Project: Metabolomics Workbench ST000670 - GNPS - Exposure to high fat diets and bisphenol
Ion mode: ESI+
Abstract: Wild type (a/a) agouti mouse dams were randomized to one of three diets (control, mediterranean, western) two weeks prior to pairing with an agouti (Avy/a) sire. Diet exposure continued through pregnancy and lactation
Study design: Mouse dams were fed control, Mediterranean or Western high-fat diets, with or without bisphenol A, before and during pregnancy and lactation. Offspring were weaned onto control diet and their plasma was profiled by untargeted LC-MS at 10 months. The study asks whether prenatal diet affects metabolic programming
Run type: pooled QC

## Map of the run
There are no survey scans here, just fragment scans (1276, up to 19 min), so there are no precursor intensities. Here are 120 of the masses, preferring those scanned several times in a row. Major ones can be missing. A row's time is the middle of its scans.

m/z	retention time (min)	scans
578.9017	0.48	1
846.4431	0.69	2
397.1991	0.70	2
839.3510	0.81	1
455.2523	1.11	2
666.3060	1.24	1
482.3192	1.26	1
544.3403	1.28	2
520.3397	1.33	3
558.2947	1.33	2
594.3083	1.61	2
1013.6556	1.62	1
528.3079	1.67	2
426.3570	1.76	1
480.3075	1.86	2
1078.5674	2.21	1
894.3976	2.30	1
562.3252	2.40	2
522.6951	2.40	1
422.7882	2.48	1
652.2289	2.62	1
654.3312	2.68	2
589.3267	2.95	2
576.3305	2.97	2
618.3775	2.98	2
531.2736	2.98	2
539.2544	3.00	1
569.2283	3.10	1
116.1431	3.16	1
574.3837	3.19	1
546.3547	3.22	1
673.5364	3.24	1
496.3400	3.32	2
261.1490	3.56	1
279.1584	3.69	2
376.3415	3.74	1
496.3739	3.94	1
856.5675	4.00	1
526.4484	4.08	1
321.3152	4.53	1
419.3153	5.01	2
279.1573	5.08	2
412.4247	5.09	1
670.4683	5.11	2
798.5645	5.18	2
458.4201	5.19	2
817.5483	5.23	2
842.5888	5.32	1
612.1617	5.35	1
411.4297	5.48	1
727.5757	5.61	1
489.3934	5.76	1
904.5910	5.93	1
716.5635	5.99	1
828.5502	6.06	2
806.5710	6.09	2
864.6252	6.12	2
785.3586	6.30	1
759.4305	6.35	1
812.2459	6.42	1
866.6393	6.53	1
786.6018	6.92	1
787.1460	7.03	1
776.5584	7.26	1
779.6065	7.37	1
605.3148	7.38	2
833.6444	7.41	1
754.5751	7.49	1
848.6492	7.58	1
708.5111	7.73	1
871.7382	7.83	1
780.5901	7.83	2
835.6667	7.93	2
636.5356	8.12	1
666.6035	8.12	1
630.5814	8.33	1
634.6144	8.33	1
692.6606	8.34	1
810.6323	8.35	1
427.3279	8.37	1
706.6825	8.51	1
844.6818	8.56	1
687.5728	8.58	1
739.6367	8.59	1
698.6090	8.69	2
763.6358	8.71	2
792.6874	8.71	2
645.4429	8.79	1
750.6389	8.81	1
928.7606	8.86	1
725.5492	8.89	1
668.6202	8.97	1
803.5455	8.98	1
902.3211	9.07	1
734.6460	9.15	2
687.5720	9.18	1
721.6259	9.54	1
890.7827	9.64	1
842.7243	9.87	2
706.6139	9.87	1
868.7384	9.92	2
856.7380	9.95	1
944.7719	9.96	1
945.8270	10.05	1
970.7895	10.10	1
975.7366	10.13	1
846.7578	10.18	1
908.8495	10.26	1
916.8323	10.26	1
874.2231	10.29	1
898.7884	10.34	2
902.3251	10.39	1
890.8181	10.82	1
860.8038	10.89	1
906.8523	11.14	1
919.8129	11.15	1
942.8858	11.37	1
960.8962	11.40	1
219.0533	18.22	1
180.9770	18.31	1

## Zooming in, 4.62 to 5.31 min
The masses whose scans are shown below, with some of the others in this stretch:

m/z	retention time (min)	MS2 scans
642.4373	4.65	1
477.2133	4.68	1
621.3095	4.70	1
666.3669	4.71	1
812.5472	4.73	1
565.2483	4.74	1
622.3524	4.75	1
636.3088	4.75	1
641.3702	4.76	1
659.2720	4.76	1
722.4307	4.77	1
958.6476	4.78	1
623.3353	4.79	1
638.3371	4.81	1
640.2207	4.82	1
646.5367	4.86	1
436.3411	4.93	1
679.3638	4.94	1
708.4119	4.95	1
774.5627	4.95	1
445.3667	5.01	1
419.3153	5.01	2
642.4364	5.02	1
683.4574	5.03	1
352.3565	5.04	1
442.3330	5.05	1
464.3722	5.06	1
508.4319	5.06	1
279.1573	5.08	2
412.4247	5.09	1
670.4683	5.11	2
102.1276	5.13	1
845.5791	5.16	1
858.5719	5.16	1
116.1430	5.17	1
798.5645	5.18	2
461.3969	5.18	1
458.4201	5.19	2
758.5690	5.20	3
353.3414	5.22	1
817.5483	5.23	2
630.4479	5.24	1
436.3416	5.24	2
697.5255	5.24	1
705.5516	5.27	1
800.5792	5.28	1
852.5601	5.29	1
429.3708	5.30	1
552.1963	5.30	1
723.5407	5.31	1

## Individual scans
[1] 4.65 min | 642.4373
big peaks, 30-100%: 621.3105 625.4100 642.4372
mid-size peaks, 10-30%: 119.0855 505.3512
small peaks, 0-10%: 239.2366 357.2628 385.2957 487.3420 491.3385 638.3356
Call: Precursor loses NH3 to 625.4100. By mass alone: 119.0855 C9H11+.

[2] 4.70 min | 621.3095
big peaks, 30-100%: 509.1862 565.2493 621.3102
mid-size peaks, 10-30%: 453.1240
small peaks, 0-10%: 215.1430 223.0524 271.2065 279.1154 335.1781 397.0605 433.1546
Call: Likely formula C33H50O7P2 ([M+H]+, ion C33H51O7P2+). Likely class: Benzene and substituted derivatives.
Annotated peaks:
215.1430 = C15H19O+
223.0524 = C11H12O3P+
271.2065 = C19H27O+
397.0605 = C17H19O7P2+
433.1546 = C19H31O7P2+
453.1240 = C21H27O7P2+
509.1862 = C25H35O7P2+
565.2493 = C29H43O7P2+
621.3102 = C33H51O7P2+ precursor

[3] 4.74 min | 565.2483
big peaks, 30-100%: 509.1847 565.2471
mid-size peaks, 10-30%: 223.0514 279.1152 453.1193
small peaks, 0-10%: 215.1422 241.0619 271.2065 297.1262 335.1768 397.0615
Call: Ion formula probably C29H43O7P2+.
Annotated peaks:
215.1422 = C15H19O+
271.2065 = C19H27O+
397.0615 = C17H19O7P2+
509.1847 = C25H35O7P2+
565.2471 = C29H43O7P2+ precursor

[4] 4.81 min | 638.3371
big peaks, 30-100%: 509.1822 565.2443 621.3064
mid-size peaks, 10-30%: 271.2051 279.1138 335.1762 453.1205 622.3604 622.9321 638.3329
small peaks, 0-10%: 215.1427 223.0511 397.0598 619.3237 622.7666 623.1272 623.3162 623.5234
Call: Ion formula probably C33H54NO7P2+.
Annotated peaks:
215.1427 = C15H19O+
271.2051 = C19H27O+
397.0598 = C17H19O7P2+
453.1205 = C21H27O7P2+
509.1822 = C25H35O7P2+
565.2443 = C29H43O7P2+
621.3064 = C33H51O7P2+
638.3329 = C33H54NO7P2+ precursor
Chance of each structure for C33H50O7P2 [M+NH4]+:
CC(C)(C)c1ccc(OP2OCC3(CO2)COP(=O)(Oc2ccc(C(C)(C)C)cc2C(C)(C)C)OC3)c(C(C)(C)C)c1, p=39%
not listed, p=61%

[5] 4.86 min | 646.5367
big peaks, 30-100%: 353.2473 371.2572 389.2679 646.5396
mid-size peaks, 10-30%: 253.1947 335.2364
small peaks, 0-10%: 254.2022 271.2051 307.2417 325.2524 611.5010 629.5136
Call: Ion formula probably C40H72NO5+.
Annotated peaks:
253.1947 = C19H25+
271.2051 = C19H27O+
307.2417 = C23H31+
325.2524 = C23H33O+
335.2364 = C24H31O+
353.2473 = C24H33O2+
389.2679 = C24H37O4+
611.5010 = C40H67O4+
629.5136 = C40H69O5+
646.5396 = C40H72NO5+ precursor

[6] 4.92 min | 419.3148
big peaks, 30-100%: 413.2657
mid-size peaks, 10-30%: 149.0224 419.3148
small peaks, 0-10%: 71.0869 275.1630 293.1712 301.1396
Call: The ion is C26H43O4+. Some main peaks are unassigned, so the spectrum may be mixed.

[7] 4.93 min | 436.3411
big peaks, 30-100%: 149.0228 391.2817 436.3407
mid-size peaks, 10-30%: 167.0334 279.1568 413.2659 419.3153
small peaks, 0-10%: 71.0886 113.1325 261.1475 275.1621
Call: Likely formula C26H42O4 ([M+NH4]+, ion C26H46NO4+). A better scan would help confirm this.
Annotated peaks:
149.0228 = C8H5O3+
167.0334 = C8H7O4+
391.2817 = C24H39O4+
419.3153 = C26H43O4+
436.3407 = C26H46NO4+ precursor

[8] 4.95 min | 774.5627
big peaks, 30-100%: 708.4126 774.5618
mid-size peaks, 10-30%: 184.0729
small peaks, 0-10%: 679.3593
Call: Ion formula probably C42H81NO9P+.

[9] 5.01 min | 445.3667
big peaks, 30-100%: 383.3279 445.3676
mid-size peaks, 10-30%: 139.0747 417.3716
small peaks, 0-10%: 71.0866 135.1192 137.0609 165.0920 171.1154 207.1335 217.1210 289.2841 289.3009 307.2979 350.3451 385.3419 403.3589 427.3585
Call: The ion is C29H49O3+.

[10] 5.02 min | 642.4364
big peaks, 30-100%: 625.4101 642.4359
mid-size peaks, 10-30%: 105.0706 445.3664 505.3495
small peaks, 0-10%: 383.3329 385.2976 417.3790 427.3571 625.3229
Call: Ion formula probably C38H60NO7+.
Annotated peaks:
105.0706 = C8H9+
383.3329 = C27H43O+
445.3664 = C29H49O3+
505.3495 = C30H49O6+
625.4101 = C38H57O7+
Chance of each structure for C38H56O7 [M+NH4]+:
CCCCCCCCCCCCCCCC(=O)OCC(O)C1OC(c2ccc(C)cc2)OC2COC(c3ccc(C)cc3)OC21 (in silico), p=10%
not listed, p=90%

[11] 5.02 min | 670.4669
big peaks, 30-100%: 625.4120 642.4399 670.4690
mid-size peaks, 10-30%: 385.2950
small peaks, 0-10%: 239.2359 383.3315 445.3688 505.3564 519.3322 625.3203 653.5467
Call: Precursor loses C2H7N to 625.4120. Tentative formulas, best first: C40H64NO7+, score 0.39.

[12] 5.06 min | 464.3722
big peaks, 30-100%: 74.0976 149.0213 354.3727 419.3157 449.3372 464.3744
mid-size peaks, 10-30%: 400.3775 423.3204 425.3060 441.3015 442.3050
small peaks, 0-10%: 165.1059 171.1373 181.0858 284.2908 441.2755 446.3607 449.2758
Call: Ion formula probably C28H50NO4+. A better scan would help confirm this.

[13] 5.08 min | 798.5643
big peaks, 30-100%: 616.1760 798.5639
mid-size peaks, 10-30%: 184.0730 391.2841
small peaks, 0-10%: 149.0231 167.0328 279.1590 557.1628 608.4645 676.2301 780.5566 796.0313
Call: The ion is C44H81NO9P+. A better scan would help confirm this.
Annotated peaks:
149.0231 = C8H5O3+
167.0328 = C8H7O4+
184.0730 = C5H15NO4P+
279.1590 = C16H23O4+
391.2841 = C24H39O4+
608.4645 = C32H67NO7P+
780.5566 = C44H79NO8P+
798.5639 = C44H81NO9P+ precursor

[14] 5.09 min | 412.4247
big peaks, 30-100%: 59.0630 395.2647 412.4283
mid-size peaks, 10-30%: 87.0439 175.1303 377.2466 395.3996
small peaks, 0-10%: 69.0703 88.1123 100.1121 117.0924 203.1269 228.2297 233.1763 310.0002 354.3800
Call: Precursor loses NH3 to 395.3996. By mass alone: 88.1123 C5H14N+, 87.0439 C4H7O2+.

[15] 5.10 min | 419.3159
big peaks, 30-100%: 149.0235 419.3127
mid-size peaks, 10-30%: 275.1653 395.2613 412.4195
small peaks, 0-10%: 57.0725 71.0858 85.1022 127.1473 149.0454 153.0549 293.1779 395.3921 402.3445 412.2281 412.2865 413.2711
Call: Likely formula C26H42O4 ([M+H]+, ion C26H43O4+).
Annotated peaks:
71.0858 = C5H11+
127.1473 = C9H19+
149.0235 = C8H5O3+
275.1653 = C17H23O3+
419.3127 = C26H43O4+ precursor
Chance of each structure for C26H42O4 [M+H]+:
Diisononyl phthalate, CC(C)CCCCCCOC(=O)c1ccccc1C(=O)OCCCCCCC(C)C, p=20%
bis(4,6-dimethylheptyl) benzene-1,2-dicarboxylate, CC(C)CC(C)CCCOC(=O)c1ccccc1C(=O)OCCCC(C)CC(C)C, p=8%
bis(2,5-dimethylheptan-4-yl) benzene-1,2-dicarboxylate, CCC(C)C(CC(C)C)OC(=O)c1ccccc1C(=O)OC(CC(C)C)C(C)CC, p=5%
bis(4,5-dimethylheptyl) benzene-1,2-dicarboxylate, CCC(C)C(C)CCCOC(=O)c1ccccc1C(=O)OCCCC(C)C(C)CC, p=4%
bis(5-ethylheptyl) benzene-1,2-dicarboxylate, CCC(CC)CCCCOC(=O)c1ccccc1C(=O)OCCCCC(CC)CC, p=4%
not listed, p=59%

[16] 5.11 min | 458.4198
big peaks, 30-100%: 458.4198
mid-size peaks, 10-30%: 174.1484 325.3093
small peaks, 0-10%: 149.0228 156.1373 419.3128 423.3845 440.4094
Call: The ion is C27H56NO4+. A better scan would help confirm this.
Annotated peaks:
156.1373 = C9H18NO+
174.1484 = C9H20NO2+
325.3093 = C21H41O2+
423.3845 = C27H51O3+
440.4094 = C27H54NO3+
458.4198 = C27H56NO4+ precursor

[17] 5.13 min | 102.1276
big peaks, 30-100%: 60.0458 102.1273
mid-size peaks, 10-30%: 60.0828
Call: Ion formula probably C6H16N+.

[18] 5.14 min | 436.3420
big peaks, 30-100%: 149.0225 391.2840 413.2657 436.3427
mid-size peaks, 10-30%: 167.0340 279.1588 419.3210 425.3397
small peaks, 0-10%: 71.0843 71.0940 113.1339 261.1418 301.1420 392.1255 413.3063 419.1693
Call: Likely formula C26H42O4 ([M+NH4]+, ion C26H46NO4+). A better scan would help confirm this.
Annotated peaks:
149.0225 = C8H5O3+
167.0340 = C8H7O4+
279.1588 = C16H23O4+
391.2840 = C24H39O4+
436.3427 = C26H46NO4+ precursor

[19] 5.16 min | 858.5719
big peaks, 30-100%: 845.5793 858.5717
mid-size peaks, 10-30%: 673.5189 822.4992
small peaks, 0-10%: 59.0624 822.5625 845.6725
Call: Ion formula probably C50H76N5O7+. This ion alone may not settle the call.

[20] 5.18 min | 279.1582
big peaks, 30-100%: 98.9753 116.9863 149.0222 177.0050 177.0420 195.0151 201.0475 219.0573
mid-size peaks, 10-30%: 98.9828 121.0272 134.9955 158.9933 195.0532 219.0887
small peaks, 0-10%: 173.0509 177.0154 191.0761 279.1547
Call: Likely formula C16H22O4 ([M+H]+, ion C16H23O4+). Some main peaks are unassigned, so the spectrum may be mixed.

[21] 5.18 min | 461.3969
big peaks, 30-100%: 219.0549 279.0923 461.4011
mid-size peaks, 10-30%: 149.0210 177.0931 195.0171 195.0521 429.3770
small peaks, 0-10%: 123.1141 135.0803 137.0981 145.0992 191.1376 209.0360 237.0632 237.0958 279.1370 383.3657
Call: Ion formula probably C30H53O3+. A better scan would help confirm this. Some main peaks are unassigned, so the spectrum may be mixed.

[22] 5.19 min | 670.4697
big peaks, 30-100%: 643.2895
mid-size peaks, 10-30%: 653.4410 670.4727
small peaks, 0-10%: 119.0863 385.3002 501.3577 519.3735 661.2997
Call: Precursor loses NH3 to 653.4410. By mass alone: 119.0863 C9H11+.

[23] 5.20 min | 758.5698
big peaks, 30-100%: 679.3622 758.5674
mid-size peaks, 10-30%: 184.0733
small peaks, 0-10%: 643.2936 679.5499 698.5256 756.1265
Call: [M+H]+ of PC 34:2, C42H80NO8P (rule-based lipid annotation).
Annotated peaks:
184.0733 = C5H15NO4P+
698.5256 = C40H75O7P+•
758.5674 = C42H81NO8P+ precursor

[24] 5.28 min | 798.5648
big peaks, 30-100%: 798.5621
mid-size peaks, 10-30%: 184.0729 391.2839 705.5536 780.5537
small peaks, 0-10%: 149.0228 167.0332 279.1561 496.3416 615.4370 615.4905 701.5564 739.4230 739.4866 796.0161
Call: Likely formula C44H80NO9P ([M+H]+, ion C44H81NO9P+).
Annotated peaks:
149.0228 = C8H5O3+
167.0332 = C8H7O4+
184.0729 = C5H15NO4P+
391.2839 = C24H39O4+
496.3416 = C24H51NO7P+
615.4370 = C34H64O7P+
615.4905 = C39H68O3P+
739.4866 = C41H72O9P+
780.5537 = C44H79NO8P+
798.5621 = C44H81NO9P+ precursor

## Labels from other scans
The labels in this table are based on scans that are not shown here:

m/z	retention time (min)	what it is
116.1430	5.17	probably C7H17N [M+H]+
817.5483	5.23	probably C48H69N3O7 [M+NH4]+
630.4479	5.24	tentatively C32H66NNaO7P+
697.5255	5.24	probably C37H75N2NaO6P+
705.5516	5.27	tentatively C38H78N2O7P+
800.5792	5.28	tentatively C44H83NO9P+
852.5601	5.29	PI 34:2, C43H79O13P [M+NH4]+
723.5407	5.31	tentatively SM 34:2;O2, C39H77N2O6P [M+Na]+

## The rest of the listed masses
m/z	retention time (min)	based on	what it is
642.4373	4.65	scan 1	not assigned
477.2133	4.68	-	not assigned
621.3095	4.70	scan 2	probably C33H50O7P2 [M+H]+
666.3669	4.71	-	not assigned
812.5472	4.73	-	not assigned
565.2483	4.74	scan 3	tentatively C29H43O7P2+
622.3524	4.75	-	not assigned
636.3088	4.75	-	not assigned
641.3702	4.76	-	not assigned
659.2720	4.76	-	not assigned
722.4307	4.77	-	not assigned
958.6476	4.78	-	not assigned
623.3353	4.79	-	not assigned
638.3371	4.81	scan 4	tentatively C33H54NO7P2+
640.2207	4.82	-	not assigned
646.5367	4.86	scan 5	tentatively C40H72NO5+
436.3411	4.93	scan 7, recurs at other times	probably C26H42O4 [M+NH4]+ (perhaps background, or a peak's tail)
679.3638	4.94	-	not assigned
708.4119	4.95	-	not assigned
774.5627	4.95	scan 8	tentatively C42H81NO9P+
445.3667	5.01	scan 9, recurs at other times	probably C29H49O3+ (perhaps background, or a peak's tail)
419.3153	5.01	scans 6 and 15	probably C26H42O4 [M+H]+
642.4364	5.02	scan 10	tentatively C38H60NO7+
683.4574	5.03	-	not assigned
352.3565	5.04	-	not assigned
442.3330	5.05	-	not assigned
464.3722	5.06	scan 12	tentatively C28H50NO4+
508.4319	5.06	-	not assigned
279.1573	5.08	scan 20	probably C16H22O4 [M+H]+ (the spectrum may be mixed)
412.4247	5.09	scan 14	not assigned
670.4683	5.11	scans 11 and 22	not assigned
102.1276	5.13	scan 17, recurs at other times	tentatively C6H16N+ (perhaps background, or a peak's tail)
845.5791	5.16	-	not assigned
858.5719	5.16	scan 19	tentatively C50H76N5O7+
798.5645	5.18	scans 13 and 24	probably C44H80NO9P [M+H]+
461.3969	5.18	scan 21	tentatively C30H53O3+ (the spectrum may be mixed)
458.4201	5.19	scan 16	probably C27H56NO4+
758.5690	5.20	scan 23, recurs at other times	PC 34:2, C42H80NO8P [M+H]+ (perhaps background, or a peak's tail)
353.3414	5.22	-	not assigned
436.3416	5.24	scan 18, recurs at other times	probably C26H42O4 [M+NH4]+ (perhaps background, or a peak's tail)
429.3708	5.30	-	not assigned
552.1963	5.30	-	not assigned